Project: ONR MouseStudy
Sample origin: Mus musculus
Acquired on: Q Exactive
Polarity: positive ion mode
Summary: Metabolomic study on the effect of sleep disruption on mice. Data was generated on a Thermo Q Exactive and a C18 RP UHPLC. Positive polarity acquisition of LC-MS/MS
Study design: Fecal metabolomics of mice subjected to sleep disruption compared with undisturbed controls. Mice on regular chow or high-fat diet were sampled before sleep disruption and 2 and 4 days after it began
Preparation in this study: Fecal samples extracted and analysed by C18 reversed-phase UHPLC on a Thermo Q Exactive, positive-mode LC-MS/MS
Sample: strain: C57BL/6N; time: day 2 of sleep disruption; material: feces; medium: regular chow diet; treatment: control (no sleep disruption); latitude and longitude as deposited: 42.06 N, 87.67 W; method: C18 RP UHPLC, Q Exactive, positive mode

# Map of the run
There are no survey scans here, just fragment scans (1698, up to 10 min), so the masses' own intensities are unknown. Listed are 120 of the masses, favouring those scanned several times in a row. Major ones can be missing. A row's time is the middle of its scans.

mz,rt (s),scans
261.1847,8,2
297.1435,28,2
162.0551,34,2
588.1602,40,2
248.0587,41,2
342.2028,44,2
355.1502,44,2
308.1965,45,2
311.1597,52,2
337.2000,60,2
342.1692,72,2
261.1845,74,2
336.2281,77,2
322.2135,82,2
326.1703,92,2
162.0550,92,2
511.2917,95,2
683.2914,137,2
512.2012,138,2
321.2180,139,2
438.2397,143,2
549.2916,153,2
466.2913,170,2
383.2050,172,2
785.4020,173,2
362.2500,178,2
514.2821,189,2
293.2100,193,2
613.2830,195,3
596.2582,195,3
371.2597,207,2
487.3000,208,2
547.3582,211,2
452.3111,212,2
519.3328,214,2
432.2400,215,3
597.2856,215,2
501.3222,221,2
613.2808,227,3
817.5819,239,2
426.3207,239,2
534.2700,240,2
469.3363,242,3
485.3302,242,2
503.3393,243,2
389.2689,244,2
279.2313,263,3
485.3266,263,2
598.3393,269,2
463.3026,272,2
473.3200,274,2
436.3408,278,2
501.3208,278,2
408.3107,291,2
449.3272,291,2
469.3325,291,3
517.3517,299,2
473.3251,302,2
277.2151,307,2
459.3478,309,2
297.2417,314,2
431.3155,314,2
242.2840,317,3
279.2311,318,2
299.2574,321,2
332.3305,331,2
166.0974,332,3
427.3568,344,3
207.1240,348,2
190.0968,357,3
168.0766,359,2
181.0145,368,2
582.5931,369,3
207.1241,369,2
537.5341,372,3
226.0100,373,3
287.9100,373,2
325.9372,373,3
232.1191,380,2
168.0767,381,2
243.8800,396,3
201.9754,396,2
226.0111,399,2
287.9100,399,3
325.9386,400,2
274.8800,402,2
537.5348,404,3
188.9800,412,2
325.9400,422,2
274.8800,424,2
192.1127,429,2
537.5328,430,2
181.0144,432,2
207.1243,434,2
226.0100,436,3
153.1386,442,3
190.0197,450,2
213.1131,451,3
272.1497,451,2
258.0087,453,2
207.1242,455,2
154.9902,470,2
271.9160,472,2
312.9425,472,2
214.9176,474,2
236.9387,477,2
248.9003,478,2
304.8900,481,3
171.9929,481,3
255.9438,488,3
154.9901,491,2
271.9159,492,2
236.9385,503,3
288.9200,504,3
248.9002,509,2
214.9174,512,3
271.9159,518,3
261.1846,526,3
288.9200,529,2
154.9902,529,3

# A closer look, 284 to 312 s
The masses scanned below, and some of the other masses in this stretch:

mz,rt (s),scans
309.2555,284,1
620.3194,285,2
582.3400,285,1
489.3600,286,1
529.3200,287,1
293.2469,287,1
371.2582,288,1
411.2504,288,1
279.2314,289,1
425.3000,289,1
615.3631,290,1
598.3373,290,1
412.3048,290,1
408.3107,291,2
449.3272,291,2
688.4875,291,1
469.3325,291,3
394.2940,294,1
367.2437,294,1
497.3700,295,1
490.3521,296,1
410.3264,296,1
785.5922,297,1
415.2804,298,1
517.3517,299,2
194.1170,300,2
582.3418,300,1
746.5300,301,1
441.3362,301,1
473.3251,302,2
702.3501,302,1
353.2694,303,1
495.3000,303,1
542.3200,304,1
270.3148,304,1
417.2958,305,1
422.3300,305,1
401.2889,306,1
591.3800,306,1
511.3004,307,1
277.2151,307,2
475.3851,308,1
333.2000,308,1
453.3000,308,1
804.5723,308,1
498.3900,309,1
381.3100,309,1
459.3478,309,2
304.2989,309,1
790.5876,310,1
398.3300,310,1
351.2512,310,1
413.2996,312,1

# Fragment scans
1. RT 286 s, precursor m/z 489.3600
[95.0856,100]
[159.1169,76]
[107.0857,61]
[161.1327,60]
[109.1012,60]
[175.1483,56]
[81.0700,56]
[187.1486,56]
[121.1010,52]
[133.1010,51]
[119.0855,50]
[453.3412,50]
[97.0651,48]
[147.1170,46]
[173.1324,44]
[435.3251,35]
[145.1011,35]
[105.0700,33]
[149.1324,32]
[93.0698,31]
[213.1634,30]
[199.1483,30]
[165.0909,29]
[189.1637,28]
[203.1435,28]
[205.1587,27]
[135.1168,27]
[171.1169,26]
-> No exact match. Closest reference: a known compound, CC(C(O)C=CC(C)(C)O)C1CCC2(C)C3C(=O)C=C4C(CCC(O)C4(C)C)C3(C)CCC12C ([M+H]+ 473.3625), shifted by +15.9949 (+O). (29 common, 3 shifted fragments) Ion C30H49O5+, neutral C30H48O5. Reads as an extra oxygen (hydroxylated or oxidized form). The link is tentative.
Peak assignments: 213.1634 C16H21+; 205.1587 C14H21O+; 203.1435 C14H19O+; 199.1483 C15H19+; 189.1637 C14H21+; 187.1486 C14H19+; 175.1483 C13H19+; 173.1324 C13H17+; 165.0909 C10H13O2+; 161.1327 C12H17+; 159.1169 C12H15+; 149.1324 C11H17+; 147.1170 C11H15+; 145.1011 C11H13+; 135.1168 C10H15+; 133.1010 C10H13+; 121.1010 C9H13+; 119.0855 C9H11+; 109.1012 C8H13+; 107.0857 C8H11+; 105.0700 C8H9+; 97.0651 C6H9O+; 95.0856 C7H11+; 93.0698 C7H9+; 81.0700 C6H9+

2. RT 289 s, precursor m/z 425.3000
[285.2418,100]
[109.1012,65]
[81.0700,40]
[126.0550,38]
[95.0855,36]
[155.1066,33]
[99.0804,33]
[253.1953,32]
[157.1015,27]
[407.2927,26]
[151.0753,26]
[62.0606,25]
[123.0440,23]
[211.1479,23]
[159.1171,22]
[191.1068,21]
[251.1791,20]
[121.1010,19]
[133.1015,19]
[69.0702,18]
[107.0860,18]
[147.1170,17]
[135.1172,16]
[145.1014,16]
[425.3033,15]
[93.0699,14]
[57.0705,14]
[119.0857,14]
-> Level 4: C23H40N2O5 | [M+H]+.
Peak assignments: 425.3033 C23H41N2O5+ (precursor); 407.2927 C23H39N2O4+ (loss of H2O); 285.2418 C17H33O3+; 211.1479 C16H19+; 191.1068 C12H15O2+; 159.1171 C12H15+; 157.1015 C12H13+; 155.1066 C9H15O2+; 151.0753 C9H11O2+; 147.1170 C11H15+; 145.1014 C11H13+; 135.1172 C10H15+; 133.1015 C10H13+; 126.0550 C6H8NO2+; 123.0440 C7H7O2+; 121.1010 C9H13+; 119.0857 C9H11+; 109.1012 C8H13+; 107.0860 C8H11+; 99.0804 C6H11O+; 95.0855 C7H11+; 93.0699 C7H9+; 81.0700 C6H9+; 69.0702 C5H9+; 62.0606 C2H8NO+; 57.0705 C4H9+

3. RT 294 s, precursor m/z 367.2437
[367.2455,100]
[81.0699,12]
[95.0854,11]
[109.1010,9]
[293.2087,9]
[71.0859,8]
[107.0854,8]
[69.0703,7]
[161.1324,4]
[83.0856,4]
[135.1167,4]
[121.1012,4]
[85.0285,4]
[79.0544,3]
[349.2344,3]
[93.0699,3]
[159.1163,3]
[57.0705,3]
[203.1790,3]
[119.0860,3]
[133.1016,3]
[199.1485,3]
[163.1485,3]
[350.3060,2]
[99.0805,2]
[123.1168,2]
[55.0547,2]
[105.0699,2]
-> Tentative composition C19H36NaO5+. (p = 0.54).
Peak assignments: 367.2455 C19H36NaO5+ (precursor); 349.2344 C19H34NaO4+ (loss of H2O); 293.2087 C16H30NaO3+ (loss of C3H6O2); 199.1485 C15H19+; 163.1485 C12H19+; 161.1324 C12H17+; 159.1163 C12H15+; 135.1167 C10H15+; 133.1016 C10H13+; 123.1168 C9H15+; 121.1012 C9H13+; 119.0860 C9H11+; 109.1010 C8H13+; 107.0854 C8H11+; 105.0699 C8H9+; 99.0805 C6H11O+; 95.0854 C7H11+; 93.0699 C7H9+; 85.0285 C4H5O2+; 83.0856 C6H11+; 81.0699 C6H9+; 79.0544 C6H7+; 71.0859 C5H11+; 69.0703 C5H9+; 57.0705 C4H9+; 55.0547 C4H7+

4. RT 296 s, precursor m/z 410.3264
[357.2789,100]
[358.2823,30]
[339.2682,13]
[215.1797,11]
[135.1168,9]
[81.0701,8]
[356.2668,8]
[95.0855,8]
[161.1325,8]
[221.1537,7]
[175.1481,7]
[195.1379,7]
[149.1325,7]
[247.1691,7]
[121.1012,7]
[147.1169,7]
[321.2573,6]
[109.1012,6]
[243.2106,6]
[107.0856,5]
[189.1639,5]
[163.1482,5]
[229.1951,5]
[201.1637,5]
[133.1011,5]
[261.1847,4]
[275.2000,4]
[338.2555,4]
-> Level 2: Deoxycholic acid | C24H40O4 | [M+NH4]+ | CC(CCC(=O)O)C1CCC2C3CCC4CC(O)CCC4(C)C3CC(O)C12C Could also be ChenoDeoxyCholic acid (CC(CCC(=O)O)C1CCC2C3C(O)CC4CC(O)CCC4(C)C3CCC12C). (Steroids and steroid derivatives).
Peak assignments: 357.2789 C24H37O2+ (loss of 2 H2O + NH3); 339.2682 C24H35O+; 321.2573 C24H33+; 221.1537 C14H21O2+; 215.1797 C16H23+; 201.1637 C15H21+; 195.1379 C12H19O2+; 189.1639 C14H21+; 175.1481 C13H19+; 163.1482 C12H19+; 161.1325 C12H17+; 149.1325 C11H17+; 147.1169 C11H15+; 135.1168 C10H15+; 133.1011 C10H13+; 121.1012 C9H13+; 109.1012 C8H13+; 107.0856 C8H11+; 95.0855 C7H11+; 81.0701 C6H9+

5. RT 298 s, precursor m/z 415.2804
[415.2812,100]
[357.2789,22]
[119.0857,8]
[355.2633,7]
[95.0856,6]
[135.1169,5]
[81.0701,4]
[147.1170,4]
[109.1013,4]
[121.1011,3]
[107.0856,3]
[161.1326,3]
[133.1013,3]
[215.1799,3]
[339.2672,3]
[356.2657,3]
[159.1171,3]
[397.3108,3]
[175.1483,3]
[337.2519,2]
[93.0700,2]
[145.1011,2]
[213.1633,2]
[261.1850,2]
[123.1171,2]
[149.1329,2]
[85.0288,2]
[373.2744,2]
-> Appears at about the same time as scan 4, and together they fit one molecule, C24H40O4, as [M+NH4]+ there and [M+Na]+ here. The ion is then C24H40NaO4+.
Peak assignments: 415.2812 C24H40NaO4+ (precursor); 373.2744 C24H37O3+; 261.1850 C17H25O2+; 215.1799 C16H23+; 213.1633 C16H21+; 175.1483 C13H19+; 161.1326 C12H17+; 159.1171 C12H15+; 149.1329 C11H17+; 147.1170 C11H15+; 145.1011 C11H13+; 135.1169 C10H15+; 133.1013 C10H13+; 123.1171 C9H15+; 121.1011 C9H13+; 119.0857 C9H11+; 109.1013 C8H13+; 107.0856 C8H11+; 95.0856 C7H11+; 93.0700 C7H9+; 85.0288 C4H5O2+; 81.0701 C6H9+

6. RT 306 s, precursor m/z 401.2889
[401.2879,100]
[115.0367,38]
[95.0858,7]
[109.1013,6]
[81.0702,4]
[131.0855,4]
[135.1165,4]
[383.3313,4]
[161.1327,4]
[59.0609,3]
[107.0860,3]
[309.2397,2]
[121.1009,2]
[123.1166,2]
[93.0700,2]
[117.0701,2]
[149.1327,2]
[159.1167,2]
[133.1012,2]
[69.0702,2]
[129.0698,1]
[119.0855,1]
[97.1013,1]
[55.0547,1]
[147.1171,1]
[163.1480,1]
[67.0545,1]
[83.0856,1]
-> Tentative composition C20H42NaO6+. (p = 0.50).
Peak assignments: 401.2879 C20H42NaO6+ (precursor); 309.2397 C17H34NaO3+ (loss of C3H8O3); 161.1327 C12H17+; 159.1167 C12H15+; 149.1327 C11H17+; 135.1165 C10H15+; 133.1012 C10H13+; 131.0855 C10H11+; 123.1166 C9H15+; 121.1009 C9H13+; 117.0701 C9H9+; 115.0367 C3H8NaO3+; 109.1013 C8H13+; 107.0860 C8H11+; 95.0858 C7H11+; 93.0700 C7H9+; 81.0702 C6H9+

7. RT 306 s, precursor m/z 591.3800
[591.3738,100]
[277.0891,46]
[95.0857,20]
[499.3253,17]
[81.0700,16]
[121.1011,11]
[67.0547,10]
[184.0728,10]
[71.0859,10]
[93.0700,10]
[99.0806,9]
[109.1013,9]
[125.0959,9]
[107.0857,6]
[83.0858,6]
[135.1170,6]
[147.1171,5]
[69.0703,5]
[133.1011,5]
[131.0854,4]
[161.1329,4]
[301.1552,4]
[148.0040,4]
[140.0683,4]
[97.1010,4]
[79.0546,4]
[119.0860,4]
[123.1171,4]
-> By mass alone: 161.1329 C12H17+, 147.1171 C11H15+, 135.1170 C10H15+, 133.1011 C10H13+, 131.0854 C10H11+, 123.1171 C9H15+, 121.1011 C9H13+, 119.0860 C9H11+, 109.1013 C8H13+, 107.0857 C8H11+, 97.1010 C7H13+, 95.0857 C7H11+, 93.0700 C7H9+, 83.0858 C6H11+, 81.0700 C6H9+, 79.0546 C6H7+, 71.0859 C5H11+, 69.0703 C5H9+, 67.0547 C5H7+. No formula scored well. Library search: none.

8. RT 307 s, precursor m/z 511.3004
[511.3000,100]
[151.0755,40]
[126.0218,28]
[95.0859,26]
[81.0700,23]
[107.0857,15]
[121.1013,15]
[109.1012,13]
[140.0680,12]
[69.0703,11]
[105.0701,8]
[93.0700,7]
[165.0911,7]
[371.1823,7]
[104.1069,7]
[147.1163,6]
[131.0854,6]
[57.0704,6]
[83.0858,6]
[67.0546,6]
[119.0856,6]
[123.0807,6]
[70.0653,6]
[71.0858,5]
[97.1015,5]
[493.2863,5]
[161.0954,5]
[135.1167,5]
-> Ranked ion formulas (unconfirmed): C26H43N2O8+, score 0.54. If right, neutral C26H42N2O8, [M+H]+. Assuming C26H43N2O8+: fragments: 371.1823 C17H27N2O7+, 165.0911 C10H13O2+, 161.0954 C11H13O+, 151.0755 C9H11O2+, 147.1163 C11H15+, 135.1167 C10H15+, 131.0854 C10H11+, 123.0807 C8H11O+, 121.1013 C9H13+, 119.0856 C9H11+, 109.1012 C8H13+, 107.0857 C8H11+, 105.0701 C8H9+, 104.1069 C5H14NO+, 97.1015 C7H13+, 95.0859 C7H11+, 93.0700 C7H9+, 83.0858 C6H11+, 81.0700 C6H9+, 71.0858 C5H11+, 70.0653 C4H8N+, 69.0703 C5H9+, 67.0546 C5H7+, 57.0704 C4H9+. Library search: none.

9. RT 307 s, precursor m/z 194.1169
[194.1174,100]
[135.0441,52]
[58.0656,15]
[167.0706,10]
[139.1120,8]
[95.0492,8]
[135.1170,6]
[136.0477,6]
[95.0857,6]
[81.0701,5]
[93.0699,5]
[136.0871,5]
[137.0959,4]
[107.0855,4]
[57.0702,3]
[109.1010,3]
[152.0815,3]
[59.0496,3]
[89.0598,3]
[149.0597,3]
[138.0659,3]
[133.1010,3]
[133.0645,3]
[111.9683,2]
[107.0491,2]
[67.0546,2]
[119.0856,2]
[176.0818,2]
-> Likely formula C11H15NO2 ([M+H]+, ion C11H16NO2+). (p = 0.85).
Peak assignments: 194.1174 C11H16NO2+ (precursor); 149.0597 C9H9O2+ (loss of C2H7N); 139.1120 C9H15O+ (loss of C2HNO); 137.0959 C9H13O+ (loss of C2H3NO); 135.1170 C10H15+ (loss of CHNO2); 135.0441 C8H7O2+ (loss of C3H9N); 133.1010 C10H13+ (loss of CH3NO2); 133.0645 C9H9O+ (loss of C2H7NO); 119.0856 C9H11+ (loss of C2H5NO2); 109.1010 C8H13+ (loss of C3H3NO2); 107.0855 C8H11+ (loss of C3H5NO2); 107.0491 C7H7O+ (loss of C4H9NO); 95.0857 C7H11+ (loss of C4H5NO2); 95.0492 C6H7O+ (loss of C5H9NO); 93.0699 C7H9+; 81.0701 C6H9+; 67.0546 C5H7+; 59.0496 C3H7O+; 58.0656 C3H8N+; 57.0702 C4H9+
Candidates, with the chance of each: 20% 3,4-Methylenedioxy-N-methylamphetamine (MDMA), CNC(C)Cc1ccc2c(c1)OCO2 as [M+H]+; 7% (4-carboxyphenyl)methyl-trimethylazanium, C[N+](C)(C)Cc1ccc(C(=O)O)cc1 as [M]+; 6% 1,3-Benzodioxolylbutanamine, CCC(N)Cc1ccc2c(c1)OCO2 as [M+H]+; 67% none of these

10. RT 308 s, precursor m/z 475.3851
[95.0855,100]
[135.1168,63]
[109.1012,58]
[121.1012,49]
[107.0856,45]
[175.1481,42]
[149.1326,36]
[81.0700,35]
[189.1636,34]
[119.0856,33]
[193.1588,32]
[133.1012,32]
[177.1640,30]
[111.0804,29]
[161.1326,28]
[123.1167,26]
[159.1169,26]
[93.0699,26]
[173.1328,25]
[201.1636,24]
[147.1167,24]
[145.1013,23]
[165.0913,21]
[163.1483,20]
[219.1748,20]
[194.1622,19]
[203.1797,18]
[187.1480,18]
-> By mass alone: 173.1328 C13H17+, 163.1483 C12H19+, 161.1326 C12H17+, 159.1169 C12H15+, 149.1326 C11H17+, 147.1167 C11H15+, 145.1013 C11H13+, 135.1168 C10H15+, 133.1012 C10H13+, 123.1167 C9H15+, 121.1012 C9H13+, 119.0856 C9H11+, 109.1012 C8H13+, 107.0856 C8H11+, 95.0855 C7H11+, 93.0699 C7H9+, 81.0700 C6H9+. Ranked ion formulas (unconfirmed): C24H51N4O5+, score 0.25. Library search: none.

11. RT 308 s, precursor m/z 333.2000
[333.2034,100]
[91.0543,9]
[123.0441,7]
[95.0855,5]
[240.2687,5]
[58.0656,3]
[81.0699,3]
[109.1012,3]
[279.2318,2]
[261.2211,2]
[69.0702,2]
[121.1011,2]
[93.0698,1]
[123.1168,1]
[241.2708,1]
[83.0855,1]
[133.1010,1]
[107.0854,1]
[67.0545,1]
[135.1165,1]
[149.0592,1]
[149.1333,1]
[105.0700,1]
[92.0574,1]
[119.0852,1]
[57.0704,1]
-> By mass alone: 149.1333 C11H17+, 135.1165 C10H15+, 133.1010 C10H13+, 123.1168 C9H15+, 121.1011 C9H13+, 119.0852 C9H11+, 109.1012 C8H13+, 107.0854 C8H11+, 105.0700 C8H9+, 95.0855 C7H11+, 93.0698 C7H9+, 91.0543 C7H7+, 83.0855 C6H11+, 81.0699 C6H9+, 69.0702 C5H9+, 67.0545 C5H7+, 58.0656 C3H8N+, 57.0704 C4H9+. Often a marker: 91.0543 (benzyl or tropylium); isomers are possible. No formula scored well. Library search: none.

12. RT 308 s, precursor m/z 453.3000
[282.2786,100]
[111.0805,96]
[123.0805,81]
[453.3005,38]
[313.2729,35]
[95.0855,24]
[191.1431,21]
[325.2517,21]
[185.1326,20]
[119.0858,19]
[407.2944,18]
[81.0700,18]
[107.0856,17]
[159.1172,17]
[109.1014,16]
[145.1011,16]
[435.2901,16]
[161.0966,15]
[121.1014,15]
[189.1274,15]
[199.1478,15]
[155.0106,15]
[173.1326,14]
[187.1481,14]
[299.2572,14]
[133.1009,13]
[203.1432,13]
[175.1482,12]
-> Likely formula C29H40O4 ([M+H]+, ion C29H41O4+). (p = 0.83).
Peak assignments: 453.3005 C29H41O4+ (precursor); 435.2901 C29H39O3+ (loss of H2O); 407.2944 C28H39O2+ (loss of CH2O2); 325.2517 C23H33O+; 299.2572 C18H35O3+; 203.1432 C14H19O+; 199.1478 C15H19+; 191.1431 C13H19O+; 189.1274 C13H17O+; 187.1481 C14H19+; 185.1326 C14H17+; 175.1482 C13H19+; 173.1326 C13H17+; 161.0966 C11H13O+; 159.1172 C12H15+; 145.1011 C11H13+; 133.1009 C10H13+; 123.0805 C8H11O+; 121.1014 C9H13+; 119.0858 C9H11+; 111.0805 C7H11O+; 109.1014 C8H13+; 107.0856 C8H11+; 95.0855 C7H11+; 81.0700 C6H9+

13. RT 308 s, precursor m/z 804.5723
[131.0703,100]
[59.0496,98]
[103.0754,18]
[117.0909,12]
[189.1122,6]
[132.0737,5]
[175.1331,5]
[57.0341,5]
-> Tentative composition C39H82NO15+. (p = 0.69).
Peak assignments: 189.1122 C9H17O4+; 175.1331 C9H19O3+; 131.0703 C6H11O3+; 117.0909 C6H13O2+; 103.0754 C5H11O2+; 59.0496 C3H7O+; 57.0341 C3H5O+
Candidates for C39H78O15 [M+NH4]+, with the chance of each: 11% CC(O)COC(C)COC(C)COC(C)COC(C)COC(C)COC(C)COC(C)COC(C)COC(C)COC(C)COC(C)COC(C)C(=O)O (in silico); 6% CC(O)COC(C)COC(C)COC(C)COC(C)COC(C)COC(C)COC(C)COC(C)COC(C)COC(C)COC(C)COCCC(=O)O; 83% none of these

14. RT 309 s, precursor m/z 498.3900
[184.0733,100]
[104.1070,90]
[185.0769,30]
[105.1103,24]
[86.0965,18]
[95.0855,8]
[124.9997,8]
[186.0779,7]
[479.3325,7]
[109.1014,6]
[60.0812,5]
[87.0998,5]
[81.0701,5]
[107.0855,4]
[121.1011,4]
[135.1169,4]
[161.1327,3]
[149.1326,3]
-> By mass alone: 109.1014 C8H13+, 104.1070 C5H14NO+, 95.0855 C7H11+, 86.0965 C5H12N+, 60.0812 C3H10N+. Often a marker: 104.1070 (choline); isomers are possible. No formula scored well. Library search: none.

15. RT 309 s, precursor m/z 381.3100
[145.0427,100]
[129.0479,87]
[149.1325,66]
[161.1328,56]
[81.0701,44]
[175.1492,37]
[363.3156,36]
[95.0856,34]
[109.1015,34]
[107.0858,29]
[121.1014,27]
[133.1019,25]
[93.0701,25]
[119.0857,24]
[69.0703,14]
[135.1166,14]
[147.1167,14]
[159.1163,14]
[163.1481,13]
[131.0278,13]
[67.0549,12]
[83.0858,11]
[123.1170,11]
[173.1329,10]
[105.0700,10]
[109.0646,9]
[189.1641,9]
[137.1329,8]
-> By mass alone: 173.1329 C13H17+, 163.1481 C12H19+, 161.1328 C12H17+, 159.1163 C12H15+, 149.1325 C11H17+, 147.1167 C11H15+, 137.1329 C10H17+, 135.1166 C10H15+, 133.1019 C10H13+, 123.1170 C9H15+, 121.1014 C9H13+, 119.0857 C9H11+, 109.1015 C8H13+, 107.0858 C8H11+, 105.0700 C8H9+, 95.0856 C7H11+, 93.0701 C7H9+, 83.0858 C6H11+, 81.0701 C6H9+, 69.0703 C5H9+, 67.0549 C5H7+. No formula scored well. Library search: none.

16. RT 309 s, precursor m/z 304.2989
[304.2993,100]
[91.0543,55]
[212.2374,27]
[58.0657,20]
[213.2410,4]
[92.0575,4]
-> Likely Benzododecinium, CCCCCCCCCCCC[N+](C)(C)Cc1ccccc1 or a close isomer (C21H38N, [M]+). (p = 0.81). Likely class: Benzene and substituted derivatives.
Peak assignments: 304.2993 C21H38N+ (precursor); 212.2374 C14H30N+ (loss of C7H8); 91.0543 C7H7+; 58.0657 C3H8N+

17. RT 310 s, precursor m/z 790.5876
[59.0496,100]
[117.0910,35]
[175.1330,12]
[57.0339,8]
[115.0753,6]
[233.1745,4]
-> [M+NH4]+ of C39H80O14, probably CC(O)COC(C)COC(C)COC(C)COC(C)COC(C)COC(C)COC(C)COC(C)COC(C)COC(C)COC(C)COC(C)CO. (p = 0.77). Likely class: Organooxygen compounds.
Peak assignments: 233.1745 C12H25O4+; 175.1330 C9H19O3+; 117.0910 C6H13O2+; 115.0753 C6H11O2+; 59.0496 C3H7O+; 57.0339 C3H5O+
Candidates for C39H80O14 [M+NH4]+, with the chance of each: 77% CC(O)COC(C)COC(C)COC(C)COC(C)COC(C)COC(C)COC(C)COC(C)COC(C)COC(C)COC(C)COC(C)CO; 23% none of these

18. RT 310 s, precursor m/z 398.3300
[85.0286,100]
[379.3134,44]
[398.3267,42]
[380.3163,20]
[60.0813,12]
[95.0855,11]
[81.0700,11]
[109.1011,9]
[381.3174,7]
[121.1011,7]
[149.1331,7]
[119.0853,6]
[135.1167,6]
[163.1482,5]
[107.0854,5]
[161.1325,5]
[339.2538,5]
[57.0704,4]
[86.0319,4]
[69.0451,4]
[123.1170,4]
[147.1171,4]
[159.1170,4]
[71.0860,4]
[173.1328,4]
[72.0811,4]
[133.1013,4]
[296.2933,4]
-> Tentative composition C23H44NO4+. (p = 0.80).
Peak assignments: 398.3267 C23H44NO4+ (precursor); 339.2538 C20H35O4+ (loss of C3H9N); 163.1482 C12H19+; 161.1325 C12H17+; 159.1170 C12H15+; 149.1331 C11H17+; 147.1171 C11H15+; 135.1167 C10H15+; 123.1170 C9H15+; 121.1011 C9H13+; 119.0853 C9H11+; 109.1011 C8H13+; 107.0854 C8H11+; 95.0855 C7H11+; 85.0286 C4H5O2+; 81.0700 C6H9+; 60.0813 C3H10N+; 57.0704 C4H9+

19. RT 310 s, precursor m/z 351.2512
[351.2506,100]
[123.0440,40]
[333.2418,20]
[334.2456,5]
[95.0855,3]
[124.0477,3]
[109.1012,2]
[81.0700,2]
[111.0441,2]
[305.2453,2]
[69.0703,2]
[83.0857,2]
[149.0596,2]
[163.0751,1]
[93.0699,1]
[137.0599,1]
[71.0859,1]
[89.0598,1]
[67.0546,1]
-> Tentative composition C21H35O4+. This scan alone may not settle the call. (p = 0.86).
Peak assignments: 351.2506 C21H35O4+ (precursor); 333.2418 C21H33O3+ (loss of H2O); 123.0440 C7H7O2+; 111.0441 C6H7O2+; 109.1012 C8H13+; 95.0855 C7H11+; 83.0857 C6H11+; 81.0700 C6H9+; 69.0703 C5H9+

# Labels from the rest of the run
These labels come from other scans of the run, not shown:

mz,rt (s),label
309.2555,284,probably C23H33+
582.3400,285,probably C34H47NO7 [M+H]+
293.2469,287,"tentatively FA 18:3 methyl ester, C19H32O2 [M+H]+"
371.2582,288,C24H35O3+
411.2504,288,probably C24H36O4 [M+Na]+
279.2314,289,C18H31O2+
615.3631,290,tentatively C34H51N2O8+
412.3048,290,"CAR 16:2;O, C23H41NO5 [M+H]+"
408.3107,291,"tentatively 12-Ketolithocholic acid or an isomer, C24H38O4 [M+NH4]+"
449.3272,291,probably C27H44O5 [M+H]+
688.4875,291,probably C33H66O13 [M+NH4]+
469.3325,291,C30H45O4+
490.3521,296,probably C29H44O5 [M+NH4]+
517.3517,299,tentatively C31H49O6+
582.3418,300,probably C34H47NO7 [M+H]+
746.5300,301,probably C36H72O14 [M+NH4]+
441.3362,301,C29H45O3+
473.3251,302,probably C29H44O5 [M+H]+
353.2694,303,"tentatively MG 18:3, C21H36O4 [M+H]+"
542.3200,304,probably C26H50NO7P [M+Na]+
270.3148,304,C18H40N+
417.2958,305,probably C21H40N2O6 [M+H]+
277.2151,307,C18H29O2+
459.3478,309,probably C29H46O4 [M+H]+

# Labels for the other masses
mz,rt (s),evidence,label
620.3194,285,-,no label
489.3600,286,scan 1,probably C30H48O5 [M+H]+
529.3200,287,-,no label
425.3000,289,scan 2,probably C23H40N2O5 [M+H]+
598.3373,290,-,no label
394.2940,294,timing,probably [M+H-H2O]+ of the molecule that gives 412.3048 (CAR 16:2;O)
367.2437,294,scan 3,tentatively C19H36NaO5+
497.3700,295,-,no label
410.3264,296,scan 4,"putatively Deoxycholic acid or an isomer, C24H40O4 [M+NH4]+"
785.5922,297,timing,probably [2M+H]+ of the molecule that gives 410.3264 (putatively Deoxycholic acid or an isomer)
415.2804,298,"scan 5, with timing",probably [M+Na]+ of the molecule that gives 410.3264 (putatively Deoxycholic acid or an isomer)
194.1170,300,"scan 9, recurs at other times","probably C11H15NO2 [M+H]+ (perhaps background, or a peak's tail)"
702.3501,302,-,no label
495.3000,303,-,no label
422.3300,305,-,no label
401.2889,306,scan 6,tentatively C20H42NaO6+
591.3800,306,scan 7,no label
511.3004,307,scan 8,no label
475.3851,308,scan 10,no label
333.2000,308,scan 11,no label
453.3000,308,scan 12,probably C29H40O4 [M+H]+
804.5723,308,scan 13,tentatively C39H82NO15+
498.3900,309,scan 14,no label
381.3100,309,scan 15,no label
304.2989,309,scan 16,"likely Benzododecinium or an isomer, C21H38N [M]+, usually a lab contaminant"
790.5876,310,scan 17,"likely CC(O)COC(C)COC(C)COC(C)COC(C)COC(C)COC(C)COC(C)COC(C)COC(C)COC(C)COC(C)COC(C)CO, C39H80O14 [M+NH4]+, usually a lab contaminant"
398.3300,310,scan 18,tentatively C23H44NO4+
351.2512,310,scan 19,tentatively C21H35O4+
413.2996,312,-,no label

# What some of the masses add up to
- At 290 s, 2 masses probably come from one molecule, CAR 16:2;O (C23H41NO5): 412.3048 [M+H]+ and 394.2940 [M+H-H2O]+.
- At 296 s, 3 masses probably come from one molecule, putatively Deoxycholic acid or an isomer (C24H40O4): 410.3264 [M+NH4]+, 415.2804 [M+Na]+ and 785.5922 [2M+H]+.